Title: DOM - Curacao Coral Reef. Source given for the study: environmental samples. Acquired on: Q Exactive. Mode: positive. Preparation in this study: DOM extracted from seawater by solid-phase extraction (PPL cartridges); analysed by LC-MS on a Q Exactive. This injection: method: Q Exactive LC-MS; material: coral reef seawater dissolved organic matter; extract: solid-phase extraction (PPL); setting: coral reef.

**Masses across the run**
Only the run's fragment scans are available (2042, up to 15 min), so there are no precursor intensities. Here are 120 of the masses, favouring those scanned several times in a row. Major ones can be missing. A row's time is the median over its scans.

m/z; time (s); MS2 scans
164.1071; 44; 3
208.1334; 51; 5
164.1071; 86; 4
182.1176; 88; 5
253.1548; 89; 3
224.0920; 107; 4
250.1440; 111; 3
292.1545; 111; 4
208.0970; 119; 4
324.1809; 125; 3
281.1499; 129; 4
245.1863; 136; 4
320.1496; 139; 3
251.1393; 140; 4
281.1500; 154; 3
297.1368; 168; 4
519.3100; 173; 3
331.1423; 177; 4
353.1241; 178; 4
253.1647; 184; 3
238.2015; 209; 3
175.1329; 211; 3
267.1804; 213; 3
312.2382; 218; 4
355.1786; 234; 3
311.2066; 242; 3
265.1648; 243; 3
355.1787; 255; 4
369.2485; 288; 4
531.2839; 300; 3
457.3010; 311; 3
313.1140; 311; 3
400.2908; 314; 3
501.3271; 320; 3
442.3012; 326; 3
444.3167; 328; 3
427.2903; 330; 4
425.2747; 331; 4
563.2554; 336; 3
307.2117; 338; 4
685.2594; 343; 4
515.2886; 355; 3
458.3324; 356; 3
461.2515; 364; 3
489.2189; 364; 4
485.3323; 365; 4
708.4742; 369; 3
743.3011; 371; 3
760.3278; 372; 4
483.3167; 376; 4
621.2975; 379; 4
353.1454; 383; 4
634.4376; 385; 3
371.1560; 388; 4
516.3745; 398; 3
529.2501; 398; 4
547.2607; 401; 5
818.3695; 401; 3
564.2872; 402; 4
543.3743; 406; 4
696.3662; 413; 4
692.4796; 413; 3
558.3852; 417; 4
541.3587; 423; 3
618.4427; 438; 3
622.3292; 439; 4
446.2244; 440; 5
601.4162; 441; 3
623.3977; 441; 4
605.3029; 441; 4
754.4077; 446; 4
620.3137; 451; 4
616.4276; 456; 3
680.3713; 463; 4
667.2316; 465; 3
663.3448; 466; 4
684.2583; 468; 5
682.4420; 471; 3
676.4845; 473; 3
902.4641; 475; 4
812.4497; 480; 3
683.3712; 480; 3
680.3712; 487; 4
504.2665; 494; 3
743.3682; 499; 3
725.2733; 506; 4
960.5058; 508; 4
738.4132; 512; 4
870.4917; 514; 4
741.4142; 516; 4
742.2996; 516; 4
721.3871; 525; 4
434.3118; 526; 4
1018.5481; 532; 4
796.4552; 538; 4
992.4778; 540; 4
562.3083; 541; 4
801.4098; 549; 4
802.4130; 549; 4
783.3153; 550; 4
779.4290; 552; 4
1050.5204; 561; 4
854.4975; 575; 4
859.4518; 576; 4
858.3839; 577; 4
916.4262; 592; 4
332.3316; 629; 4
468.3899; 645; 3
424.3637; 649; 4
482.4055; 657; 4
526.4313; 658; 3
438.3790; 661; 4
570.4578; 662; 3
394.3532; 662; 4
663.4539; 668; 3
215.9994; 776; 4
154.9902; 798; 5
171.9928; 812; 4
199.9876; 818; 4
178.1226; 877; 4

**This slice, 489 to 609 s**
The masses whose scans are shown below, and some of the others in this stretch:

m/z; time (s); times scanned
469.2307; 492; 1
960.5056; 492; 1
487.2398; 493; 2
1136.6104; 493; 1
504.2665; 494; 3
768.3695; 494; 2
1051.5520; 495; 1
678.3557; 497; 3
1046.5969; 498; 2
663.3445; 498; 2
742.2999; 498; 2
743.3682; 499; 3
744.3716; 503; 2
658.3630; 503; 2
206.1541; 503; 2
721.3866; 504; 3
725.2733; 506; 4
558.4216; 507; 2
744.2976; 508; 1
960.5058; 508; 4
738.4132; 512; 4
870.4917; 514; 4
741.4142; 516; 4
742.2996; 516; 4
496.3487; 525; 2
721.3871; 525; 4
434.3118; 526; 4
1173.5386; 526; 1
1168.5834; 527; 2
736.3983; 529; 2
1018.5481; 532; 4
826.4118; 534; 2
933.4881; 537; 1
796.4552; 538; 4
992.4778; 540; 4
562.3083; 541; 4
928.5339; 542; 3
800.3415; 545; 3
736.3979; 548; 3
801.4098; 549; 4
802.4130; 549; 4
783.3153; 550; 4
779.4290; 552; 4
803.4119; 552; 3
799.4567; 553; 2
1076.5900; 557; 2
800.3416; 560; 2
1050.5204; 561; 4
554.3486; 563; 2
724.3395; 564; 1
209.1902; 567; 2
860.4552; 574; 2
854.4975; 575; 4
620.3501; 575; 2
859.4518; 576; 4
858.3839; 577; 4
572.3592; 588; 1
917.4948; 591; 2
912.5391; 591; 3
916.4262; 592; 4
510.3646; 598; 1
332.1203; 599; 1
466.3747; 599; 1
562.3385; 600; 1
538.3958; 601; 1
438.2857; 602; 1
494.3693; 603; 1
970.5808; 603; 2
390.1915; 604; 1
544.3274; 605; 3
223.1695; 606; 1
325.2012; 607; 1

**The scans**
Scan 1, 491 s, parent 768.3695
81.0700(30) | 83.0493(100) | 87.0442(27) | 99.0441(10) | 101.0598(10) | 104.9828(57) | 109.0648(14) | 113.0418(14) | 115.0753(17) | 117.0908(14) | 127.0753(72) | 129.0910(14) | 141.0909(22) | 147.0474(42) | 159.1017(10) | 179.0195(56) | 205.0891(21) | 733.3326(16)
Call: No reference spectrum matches. No confident formula. Mass differences fit H2O + NH3 to 733.3326. Fragments with one fitting formula: 159.1017 C8H15O3+, 141.0909 C8H13O2+, 129.0910 C7H13O2+, 127.0753 C7H11O2+, 117.0908 C6H13O2+, 115.0753 C6H11O2+, 109.0648 C7H9O+, 101.0598 C5H9O2+, 99.0441 C5H7O2+, 87.0442 C4H7O2+, 83.0493 C5H7O+, 81.0700 C6H9+.

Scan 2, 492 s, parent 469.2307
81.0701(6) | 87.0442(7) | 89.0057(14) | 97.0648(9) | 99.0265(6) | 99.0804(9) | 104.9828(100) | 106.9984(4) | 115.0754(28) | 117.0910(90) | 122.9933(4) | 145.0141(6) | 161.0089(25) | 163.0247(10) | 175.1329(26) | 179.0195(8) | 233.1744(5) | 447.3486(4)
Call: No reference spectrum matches. Tentative formulas, best first: C22H37N4O3S2+, score 0.34. Fragments with one fitting formula: 117.0910 C6H13O2+, 115.0754 C6H11O2+, 99.0804 C6H11O+, 97.0648 C6H9O+, 87.0442 C4H7O2+, 81.0701 C6H9+.

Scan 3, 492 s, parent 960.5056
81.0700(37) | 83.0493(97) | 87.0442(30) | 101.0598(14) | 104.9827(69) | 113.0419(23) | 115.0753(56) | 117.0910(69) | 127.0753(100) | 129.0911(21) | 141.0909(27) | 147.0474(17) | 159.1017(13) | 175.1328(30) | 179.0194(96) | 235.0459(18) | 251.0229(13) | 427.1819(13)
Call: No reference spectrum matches. No confident formula. Fragments with one fitting formula: 159.1017 C8H15O3+, 141.0909 C8H13O2+, 129.0911 C7H13O2+, 127.0753 C7H11O2+, 117.0910 C6H13O2+, 115.0753 C6H11O2+, 101.0598 C5H9O2+, 87.0442 C4H7O2+, 83.0493 C5H7O+, 81.0700 C6H9+.

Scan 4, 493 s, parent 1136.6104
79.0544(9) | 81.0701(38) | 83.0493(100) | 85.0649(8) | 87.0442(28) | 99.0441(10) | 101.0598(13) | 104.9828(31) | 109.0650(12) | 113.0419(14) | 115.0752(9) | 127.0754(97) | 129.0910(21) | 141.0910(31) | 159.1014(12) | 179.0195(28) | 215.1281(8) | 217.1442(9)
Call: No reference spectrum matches. No confident formula. Fragments with one fitting formula: 159.1014 C8H15O3+, 141.0910 C8H13O2+, 129.0910 C7H13O2+, 127.0754 C7H11O2+, 115.0752 C6H11O2+, 109.0650 C7H9O+, 101.0598 C5H9O2+, 99.0441 C5H7O2+, 87.0442 C4H7O2+, 85.0649 C5H9O+, 83.0493 C5H7O+, 81.0701 C6H9+, 79.0544 C6H7+.

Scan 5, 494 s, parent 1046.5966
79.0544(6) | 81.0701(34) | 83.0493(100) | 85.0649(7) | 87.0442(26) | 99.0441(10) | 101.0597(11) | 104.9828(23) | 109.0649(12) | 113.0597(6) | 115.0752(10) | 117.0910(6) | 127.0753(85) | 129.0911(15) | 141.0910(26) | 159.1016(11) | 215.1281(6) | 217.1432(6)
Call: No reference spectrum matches. No confident formula. Fragments with one fitting formula: 159.1016 C8H15O3+, 141.0910 C8H13O2+, 129.0911 C7H13O2+, 127.0753 C7H11O2+, 117.0910 C6H13O2+, 115.0752 C6H11O2+, 113.0597 C6H9O2+, 109.0649 C7H9O+, 101.0597 C5H9O2+, 99.0441 C5H7O2+, 87.0442 C4H7O2+, 85.0649 C5H9O+, 83.0493 C5H7O+, 81.0701 C6H9+, 79.0544 C6H7+.

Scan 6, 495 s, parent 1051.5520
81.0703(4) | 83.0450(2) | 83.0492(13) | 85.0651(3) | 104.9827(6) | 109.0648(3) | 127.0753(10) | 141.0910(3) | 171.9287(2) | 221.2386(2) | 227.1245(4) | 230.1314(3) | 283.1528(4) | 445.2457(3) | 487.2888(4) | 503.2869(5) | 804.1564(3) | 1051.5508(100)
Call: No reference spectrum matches. No confident formula. Fragments with one fitting formula: 141.0910 C8H13O2+, 127.0753 C7H11O2+, 109.0648 C7H9O+, 85.0651 C5H9O+, 83.0492 C5H7O+, 81.0703 C6H9+.

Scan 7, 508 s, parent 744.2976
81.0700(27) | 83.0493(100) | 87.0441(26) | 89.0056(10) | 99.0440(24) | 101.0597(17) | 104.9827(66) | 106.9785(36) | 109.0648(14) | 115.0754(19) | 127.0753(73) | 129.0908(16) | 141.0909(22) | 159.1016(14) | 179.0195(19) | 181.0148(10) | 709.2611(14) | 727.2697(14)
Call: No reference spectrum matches. No confident formula. Mass differences fit NH3 to 727.2697, H2O + NH3 to 709.2611. Fragments with one fitting formula: 159.1016 C8H15O3+, 141.0909 C8H13O2+, 129.0908 C7H13O2+, 127.0753 C7H11O2+, 115.0754 C6H11O2+, 109.0648 C7H9O+, 101.0597 C5H9O2+, 99.0440 C5H7O2+, 87.0441 C4H7O2+, 83.0493 C5H7O+, 81.0700 C6H9+.

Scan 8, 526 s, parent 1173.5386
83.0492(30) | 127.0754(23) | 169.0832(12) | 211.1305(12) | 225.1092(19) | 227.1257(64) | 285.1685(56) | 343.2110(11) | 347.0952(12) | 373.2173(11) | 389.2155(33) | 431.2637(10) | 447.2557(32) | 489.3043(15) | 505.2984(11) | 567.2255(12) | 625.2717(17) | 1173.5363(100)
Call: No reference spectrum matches. No confident formula. Fragments with one fitting formula: 127.0754 C7H11O2+, 83.0492 C5H7O+.

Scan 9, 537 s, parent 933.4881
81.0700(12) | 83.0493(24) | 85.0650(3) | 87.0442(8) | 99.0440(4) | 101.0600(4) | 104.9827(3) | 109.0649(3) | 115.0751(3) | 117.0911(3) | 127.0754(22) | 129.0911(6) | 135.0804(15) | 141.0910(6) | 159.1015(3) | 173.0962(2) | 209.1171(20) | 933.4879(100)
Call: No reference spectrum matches. No confident formula. Fragments with one fitting formula: 159.1015 C8H15O3+, 141.0910 C8H13O2+, 135.0804 C9H11O+, 129.0911 C7H13O2+, 127.0754 C7H11O2+, 117.0911 C6H13O2+, 115.0751 C6H11O2+, 109.0649 C7H9O+, 101.0600 C5H9O2+, 99.0440 C5H7O2+, 87.0442 C4H7O2+, 85.0650 C5H9O+, 83.0493 C5H7O+, 81.0700 C6H9+.

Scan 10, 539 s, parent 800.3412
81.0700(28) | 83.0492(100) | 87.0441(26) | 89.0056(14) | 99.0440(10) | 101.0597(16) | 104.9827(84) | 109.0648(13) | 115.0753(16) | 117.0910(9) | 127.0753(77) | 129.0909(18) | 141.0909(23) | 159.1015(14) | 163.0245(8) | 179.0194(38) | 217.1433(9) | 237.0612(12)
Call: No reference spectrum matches. No confident formula. Fragments with one fitting formula: 159.1015 C8H15O3+, 141.0909 C8H13O2+, 129.0909 C7H13O2+, 127.0753 C7H11O2+, 117.0910 C6H13O2+, 115.0753 C6H11O2+, 109.0648 C7H9O+, 101.0597 C5H9O2+, 99.0440 C5H7O2+, 87.0441 C4H7O2+, 83.0492 C5H7O+, 81.0700 C6H9+.

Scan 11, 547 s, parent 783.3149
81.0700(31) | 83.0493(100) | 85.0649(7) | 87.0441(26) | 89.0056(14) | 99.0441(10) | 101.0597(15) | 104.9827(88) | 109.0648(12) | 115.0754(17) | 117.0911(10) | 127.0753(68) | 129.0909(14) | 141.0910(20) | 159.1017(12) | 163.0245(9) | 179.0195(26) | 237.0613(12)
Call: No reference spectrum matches. No confident formula. Fragments with one fitting formula: 159.1017 C8H15O3+, 141.0910 C8H13O2+, 129.0909 C7H13O2+, 127.0753 C7H11O2+, 117.0911 C6H13O2+, 115.0754 C6H11O2+, 109.0648 C7H9O+, 101.0597 C5H9O2+, 99.0441 C5H7O2+, 87.0441 C4H7O2+, 85.0649 C5H9O+, 83.0493 C5H7O+, 81.0700 C6H9+.

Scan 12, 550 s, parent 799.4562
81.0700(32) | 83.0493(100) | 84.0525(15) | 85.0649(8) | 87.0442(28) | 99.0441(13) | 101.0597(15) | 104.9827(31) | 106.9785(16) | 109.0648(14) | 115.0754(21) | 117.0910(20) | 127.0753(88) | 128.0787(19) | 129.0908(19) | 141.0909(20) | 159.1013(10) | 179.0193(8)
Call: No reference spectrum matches. No confident formula. Fragments with one fitting formula: 159.1013 C8H15O3+, 141.0909 C8H13O2+, 129.0908 C7H13O2+, 127.0753 C7H11O2+, 117.0910 C6H13O2+, 115.0754 C6H11O2+, 109.0648 C7H9O+, 101.0597 C5H9O2+, 99.0441 C5H7O2+, 87.0442 C4H7O2+, 85.0649 C5H9O+, 83.0493 C5H7O+, 81.0700 C6H9+.

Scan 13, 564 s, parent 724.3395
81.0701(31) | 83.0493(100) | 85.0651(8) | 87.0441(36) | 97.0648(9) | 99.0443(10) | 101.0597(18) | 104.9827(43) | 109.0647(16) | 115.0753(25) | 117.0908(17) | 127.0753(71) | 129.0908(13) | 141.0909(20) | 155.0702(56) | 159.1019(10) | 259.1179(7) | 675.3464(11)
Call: C32H54NO17+; most likely C32H50O17 as [M+NH4]+. No structure assigned. This scan alone may not settle the call. Confidence 0.82.
Chance of each structure for C32H50O17 [M+NH4]+:
CC(O)CC(=O)OC(C)CC(=O)OC(C)CC(=O)OC(C)CC(=O)OC(C)CC(=O)OC(C)CC(=O)OC(C)CC(=O)OC(C)CC(=O)O (in silico): 0.19
other: 0.81
Annotated peaks:
81.0701 = C6H9+
83.0493 = C5H7O+
85.0651 = C5H9O+
87.0441 = C4H7O2+
97.0648 = C6H9O+
99.0443 = C5H7O2+
101.0597 = C5H9O2+
104.9827 = C2HO5+
109.0647 = C7H9O+
115.0753 = C6H11O2+
117.0908 = C6H13O2+
127.0753 = C7H11O2+
129.0908 = C7H13O2+
141.0909 = C8H13O2+
155.0702 = C8H11O3+
159.1019 = C8H15O3+
259.1179 = C12H19O6+

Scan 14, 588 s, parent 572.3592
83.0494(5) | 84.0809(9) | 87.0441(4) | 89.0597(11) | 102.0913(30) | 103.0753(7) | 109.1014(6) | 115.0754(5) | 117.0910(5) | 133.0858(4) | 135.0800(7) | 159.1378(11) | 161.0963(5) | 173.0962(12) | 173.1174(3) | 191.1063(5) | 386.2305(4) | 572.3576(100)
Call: Tentative composition C33H50NO7+. Confidence 0.72.
Annotated peaks:
83.0494 = C5H7O+
84.0809 = C5H10N+
87.0441 = C4H7O2+
102.0913 = C5H12NO+
103.0753 = C5H11O2+
109.1014 = C8H13+
115.0754 = C6H11O2+
117.0910 = C6H13O2+
135.0800 = C9H11O+
159.1378 = C9H19O2+
161.0963 = C11H13O+
173.0962 = C12H13O+
173.1174 = C9H17O3+
191.1063 = C12H15O2+
386.2305 = C20H34O7+•
572.3576 = C33H50NO7+ precursor

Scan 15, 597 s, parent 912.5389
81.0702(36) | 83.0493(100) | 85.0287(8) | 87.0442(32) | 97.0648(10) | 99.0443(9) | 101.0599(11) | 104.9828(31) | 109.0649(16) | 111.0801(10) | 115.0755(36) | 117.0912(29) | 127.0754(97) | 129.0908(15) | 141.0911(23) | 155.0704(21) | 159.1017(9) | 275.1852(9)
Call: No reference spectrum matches. No confident formula. Fragments with one fitting formula: 159.1017 C8H15O3+, 155.0704 C8H11O3+, 141.0911 C8H13O2+, 129.0908 C7H13O2+, 127.0754 C7H11O2+, 117.0912 C6H13O2+, 115.0755 C6H11O2+, 111.0801 C7H11O+, 109.0649 C7H9O+, 101.0599 C5H9O2+, 99.0443 C5H7O2+, 97.0648 C6H9O+, 87.0442 C4H7O2+, 85.0287 C4H5O2+, 83.0493 C5H7O+, 81.0702 C6H9+.

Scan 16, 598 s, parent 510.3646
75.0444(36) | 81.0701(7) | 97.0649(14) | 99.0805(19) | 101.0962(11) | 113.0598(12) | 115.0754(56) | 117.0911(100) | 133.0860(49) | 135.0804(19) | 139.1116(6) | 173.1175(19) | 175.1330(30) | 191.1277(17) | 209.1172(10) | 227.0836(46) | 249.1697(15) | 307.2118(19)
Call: C25H52NO9+; most likely C25H48O9 as [M+NH4]+. No structure assigned. Confidence 0.96.
Annotated peaks:
75.0444 = C3H7O2+
81.0701 = C6H9+
97.0649 = C6H9O+
99.0805 = C6H11O+
101.0962 = C6H13O+
113.0598 = C6H9O2+
115.0754 = C6H11O2+
117.0911 = C6H13O2+
133.0860 = C6H13O3+
135.0804 = C9H11O+
139.1116 = C9H15O+
173.1175 = C9H17O3+
175.1330 = C9H19O3+
191.1277 = C9H19O4+
209.1172 = C12H17O3+
249.1697 = C12H25O5+
307.2118 = C15H31O6+

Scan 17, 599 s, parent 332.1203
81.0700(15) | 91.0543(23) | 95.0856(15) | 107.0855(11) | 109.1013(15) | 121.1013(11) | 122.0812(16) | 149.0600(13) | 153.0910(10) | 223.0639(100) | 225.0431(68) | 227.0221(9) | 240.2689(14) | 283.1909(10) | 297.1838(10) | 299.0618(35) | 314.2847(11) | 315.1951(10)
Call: Likely siloxane background ion. Confidence 0.95.

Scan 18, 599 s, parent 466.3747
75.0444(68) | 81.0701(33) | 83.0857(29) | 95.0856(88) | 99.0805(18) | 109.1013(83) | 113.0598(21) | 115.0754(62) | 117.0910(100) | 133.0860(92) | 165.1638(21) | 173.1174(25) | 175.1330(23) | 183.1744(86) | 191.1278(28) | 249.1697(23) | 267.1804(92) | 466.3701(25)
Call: C24H52NO7+; most likely C24H48O7 as [M+NH4]+. No structure assigned. Confidence 0.97.
Annotated peaks:
75.0444 = C3H7O2+
81.0701 = C6H9+
83.0857 = C6H11+
95.0856 = C7H11+
99.0805 = C6H11O+
109.1013 = C8H13+
113.0598 = C6H9O2+
115.0754 = C6H11O2+
117.0910 = C6H13O2+
165.1638 = C12H21+
173.1174 = C9H17O3+
175.1330 = C9H19O3+
183.1744 = C12H23O+
191.1278 = C9H19O4+
249.1697 = C12H25O5+
267.1804 = C12H27O6+
466.3701 = C24H52NO7+ precursor

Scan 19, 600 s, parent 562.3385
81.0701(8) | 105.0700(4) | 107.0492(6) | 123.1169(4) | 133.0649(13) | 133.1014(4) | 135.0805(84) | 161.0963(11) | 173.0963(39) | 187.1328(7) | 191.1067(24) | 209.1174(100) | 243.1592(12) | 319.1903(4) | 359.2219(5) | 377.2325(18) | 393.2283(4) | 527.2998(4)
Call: C31H48NO8+; most likely C31H44O8 as [M+NH4]+. No structure assigned. Confidence 1.00.
Annotated peaks:
81.0701 = C6H9+
105.0700 = C8H9+
107.0492 = C7H7O+
133.0649 = C9H9O+
133.1014 = C10H13+
135.0805 = C9H11O+
161.0963 = C11H13O+
173.0963 = C12H13O+
187.1328 = C10H19O3+
191.1067 = C12H15O2+
209.1174 = C12H17O3+
243.1592 = C13H23O4+
359.2219 = C22H31O4+
377.2325 = C22H33O5+

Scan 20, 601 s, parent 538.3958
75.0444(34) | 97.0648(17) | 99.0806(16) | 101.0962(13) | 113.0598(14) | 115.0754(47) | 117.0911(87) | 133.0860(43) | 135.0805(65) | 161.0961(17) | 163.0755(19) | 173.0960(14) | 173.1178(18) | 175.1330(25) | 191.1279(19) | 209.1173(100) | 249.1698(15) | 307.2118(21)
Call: C27H56NO9+; most likely C27H52O9 as [M+NH4]+. No structure assigned. Confidence 0.89.
Annotated peaks:
75.0444 = C3H7O2+
97.0648 = C6H9O+
99.0806 = C6H11O+
101.0962 = C6H13O+
113.0598 = C6H9O2+
115.0754 = C6H11O2+
117.0911 = C6H13O2+
133.0860 = C6H13O3+
135.0805 = C9H11O+
161.0961 = C11H13O+
163.0755 = C10H11O2+
173.0960 = C12H13O+
173.1178 = C9H17O3+
175.1330 = C9H19O3+
191.1279 = C9H19O4+
209.1173 = C12H17O3+
249.1698 = C12H25O5+
307.2118 = C15H31O6+

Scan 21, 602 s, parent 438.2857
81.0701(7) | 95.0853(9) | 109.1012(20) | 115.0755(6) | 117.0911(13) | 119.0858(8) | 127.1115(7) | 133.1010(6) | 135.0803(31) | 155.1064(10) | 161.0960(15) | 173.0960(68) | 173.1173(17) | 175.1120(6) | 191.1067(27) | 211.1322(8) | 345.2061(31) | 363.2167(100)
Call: The ion is C24H40NO6+. Confidence 0.99.
Annotated peaks:
81.0701 = C6H9+
95.0853 = C7H11+
109.1012 = C8H13+
115.0755 = C6H11O2+
117.0911 = C6H13O2+
119.0858 = C9H11+
127.1115 = C8H15O+
133.1010 = C10H13+
135.0803 = C9H11O+
155.1064 = C9H15O2+
161.0960 = C11H13O+
173.0960 = C12H13O+
173.1173 = C9H17O3+
175.1120 = C12H15O+
191.1067 = C12H15O2+
211.1322 = C12H19O3+
345.2061 = C21H29O4+
363.2167 = C21H31O5+ (loss of C3H9NO)

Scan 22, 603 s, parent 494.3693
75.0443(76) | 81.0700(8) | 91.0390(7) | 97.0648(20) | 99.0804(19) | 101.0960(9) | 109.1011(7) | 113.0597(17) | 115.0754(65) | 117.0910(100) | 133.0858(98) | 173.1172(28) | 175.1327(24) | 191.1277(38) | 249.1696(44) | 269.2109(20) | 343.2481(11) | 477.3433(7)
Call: C25H52NO8+; most likely C25H48O8 as [M+NH4]+. No structure assigned. Confidence 0.95.
Annotated peaks:
75.0443 = C3H7O2+
81.0700 = C6H9+
91.0390 = C3H7O3+
97.0648 = C6H9O+
99.0804 = C6H11O+
101.0960 = C6H13O+
109.1011 = C8H13+
113.0597 = C6H9O2+
115.0754 = C6H11O2+
117.0910 = C6H13O2+
133.0858 = C6H13O3+
173.1172 = C9H17O3+
175.1327 = C9H19O3+
191.1277 = C9H19O4+
249.1696 = C12H25O5+
269.2109 = C16H29O3+
477.3433 = C25H49O8+ (loss of NH3)

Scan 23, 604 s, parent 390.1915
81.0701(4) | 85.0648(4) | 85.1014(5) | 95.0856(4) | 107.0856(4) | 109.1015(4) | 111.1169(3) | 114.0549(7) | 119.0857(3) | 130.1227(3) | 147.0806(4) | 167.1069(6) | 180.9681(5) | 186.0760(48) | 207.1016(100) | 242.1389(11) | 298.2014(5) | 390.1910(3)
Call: The ion is C21H28NO6+. Confidence 0.96.
Annotated peaks:
85.0648 = C5H9O+
85.1014 = C6H13+
95.0856 = C7H11+
147.0806 = C10H11O+
167.1069 = C10H15O2+
186.0760 = C8H12NO4+
207.1016 = C12H15O3+
242.1389 = C12H20NO4+
390.1910 = C21H28NO6+ precursor

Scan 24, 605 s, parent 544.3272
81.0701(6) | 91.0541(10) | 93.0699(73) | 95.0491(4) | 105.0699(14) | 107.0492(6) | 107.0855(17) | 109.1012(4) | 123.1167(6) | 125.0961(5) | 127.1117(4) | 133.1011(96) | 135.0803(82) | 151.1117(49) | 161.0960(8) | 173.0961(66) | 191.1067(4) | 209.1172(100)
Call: The ion is C31H46NO7+. Confidence 0.98.
Annotated peaks:
81.0701 = C6H9+
91.0541 = C7H7+
93.0699 = C7H9+
95.0491 = C6H7O+
105.0699 = C8H9+
107.0492 = C7H7O+
107.0855 = C8H11+
123.1167 = C9H15+
125.0961 = C8H13O+
133.1011 = C10H13+
135.0803 = C9H11O+
151.1117 = C10H15O+
161.0960 = C11H13O+
173.0961 = C12H13O+
191.1067 = C12H15O2+
209.1172 = C12H17O3+

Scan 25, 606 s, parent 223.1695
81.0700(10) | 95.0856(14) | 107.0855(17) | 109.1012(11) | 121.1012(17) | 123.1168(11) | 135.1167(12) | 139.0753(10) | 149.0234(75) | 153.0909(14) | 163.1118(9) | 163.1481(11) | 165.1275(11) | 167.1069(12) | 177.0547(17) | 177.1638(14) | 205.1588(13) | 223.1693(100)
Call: The ion is C14H23O2+. Confidence 1.00.
Annotated peaks:
81.0700 = C6H9+
95.0856 = C7H11+
107.0855 = C8H11+
109.1012 = C8H13+
121.1012 = C9H13+
123.1168 = C9H15+
135.1167 = C10H15+ (loss of C4H8O2)
139.0753 = C8H11O2+ (loss of C6H12)
153.0909 = C9H13O2+ (loss of C5H10)
163.1118 = C11H15O+ (loss of C3H8O)
163.1481 = C12H19+ (loss of C2H4O2)
165.1275 = C11H17O+ (loss of C3H6O)
167.1069 = C10H15O2+ (loss of C4H8)
177.1638 = C13H21+ (loss of CH2O2)
205.1588 = C14H21O+ (loss of H2O)
223.1693 = C14H23O2+ precursor

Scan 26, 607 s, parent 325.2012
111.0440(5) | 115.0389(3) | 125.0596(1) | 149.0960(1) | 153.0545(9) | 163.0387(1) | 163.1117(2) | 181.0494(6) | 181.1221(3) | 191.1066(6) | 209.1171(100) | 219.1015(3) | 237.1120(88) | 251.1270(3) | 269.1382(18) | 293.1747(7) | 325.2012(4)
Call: Tentative composition C18H29O5+. Confidence 0.84.
Annotated peaks:
111.0440 = C6H7O2+
153.0545 = C8H9O3+
181.0494 = C9H9O4+
191.1066 = C12H15O2+
209.1171 = C12H17O3+
237.1120 = C13H17O4+ (loss of C5H12O)
269.1382 = C14H21O5+ (loss of C4H8)
293.1747 = C17H25O4+ (loss of CH4O)
325.2012 = C18H29O5+ precursor

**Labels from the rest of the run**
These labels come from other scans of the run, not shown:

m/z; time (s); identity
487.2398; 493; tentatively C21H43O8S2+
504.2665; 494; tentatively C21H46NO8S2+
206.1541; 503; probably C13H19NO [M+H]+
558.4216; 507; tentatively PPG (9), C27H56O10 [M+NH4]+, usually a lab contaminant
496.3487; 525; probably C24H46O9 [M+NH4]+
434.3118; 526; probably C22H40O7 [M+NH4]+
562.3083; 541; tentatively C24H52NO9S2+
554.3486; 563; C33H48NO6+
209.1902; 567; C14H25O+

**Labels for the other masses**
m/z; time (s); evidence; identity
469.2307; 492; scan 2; no label
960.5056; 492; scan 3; no label
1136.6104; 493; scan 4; no label
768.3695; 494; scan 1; no label
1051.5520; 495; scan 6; no label
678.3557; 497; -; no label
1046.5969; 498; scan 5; no label
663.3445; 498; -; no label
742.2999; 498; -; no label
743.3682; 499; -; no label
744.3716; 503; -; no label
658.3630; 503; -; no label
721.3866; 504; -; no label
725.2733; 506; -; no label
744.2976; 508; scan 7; no label
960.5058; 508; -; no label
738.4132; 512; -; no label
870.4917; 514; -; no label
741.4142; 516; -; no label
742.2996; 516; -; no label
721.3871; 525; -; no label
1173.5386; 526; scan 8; no label
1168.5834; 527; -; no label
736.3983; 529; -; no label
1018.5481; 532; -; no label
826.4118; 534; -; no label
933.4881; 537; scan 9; no label
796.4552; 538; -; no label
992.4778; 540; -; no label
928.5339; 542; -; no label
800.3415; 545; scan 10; no label
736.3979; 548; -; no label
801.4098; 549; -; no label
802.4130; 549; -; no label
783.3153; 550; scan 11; no label
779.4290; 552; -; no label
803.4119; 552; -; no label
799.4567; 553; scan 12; no label
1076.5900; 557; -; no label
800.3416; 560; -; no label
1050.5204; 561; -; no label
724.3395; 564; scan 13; probably C32H50O17 [M+NH4]+
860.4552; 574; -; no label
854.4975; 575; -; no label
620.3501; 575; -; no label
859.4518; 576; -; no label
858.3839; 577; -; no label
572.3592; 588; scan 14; tentatively C33H50NO7+
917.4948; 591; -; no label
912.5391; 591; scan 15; no label
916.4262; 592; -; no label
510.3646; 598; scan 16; probably C25H48O9 [M+NH4]+
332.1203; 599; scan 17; probably a siloxane background ion
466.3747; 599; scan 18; probably C24H48O7 [M+NH4]+
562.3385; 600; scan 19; probably C31H44O8 [M+NH4]+
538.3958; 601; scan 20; probably C27H52O9 [M+NH4]+
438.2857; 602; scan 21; C24H40NO6+
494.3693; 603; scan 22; probably C25H48O8 [M+NH4]+
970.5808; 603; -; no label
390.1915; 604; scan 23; C21H28NO6+
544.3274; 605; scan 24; C31H46NO7+
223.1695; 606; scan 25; C14H23O2+
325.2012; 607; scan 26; tentatively C18H29O5+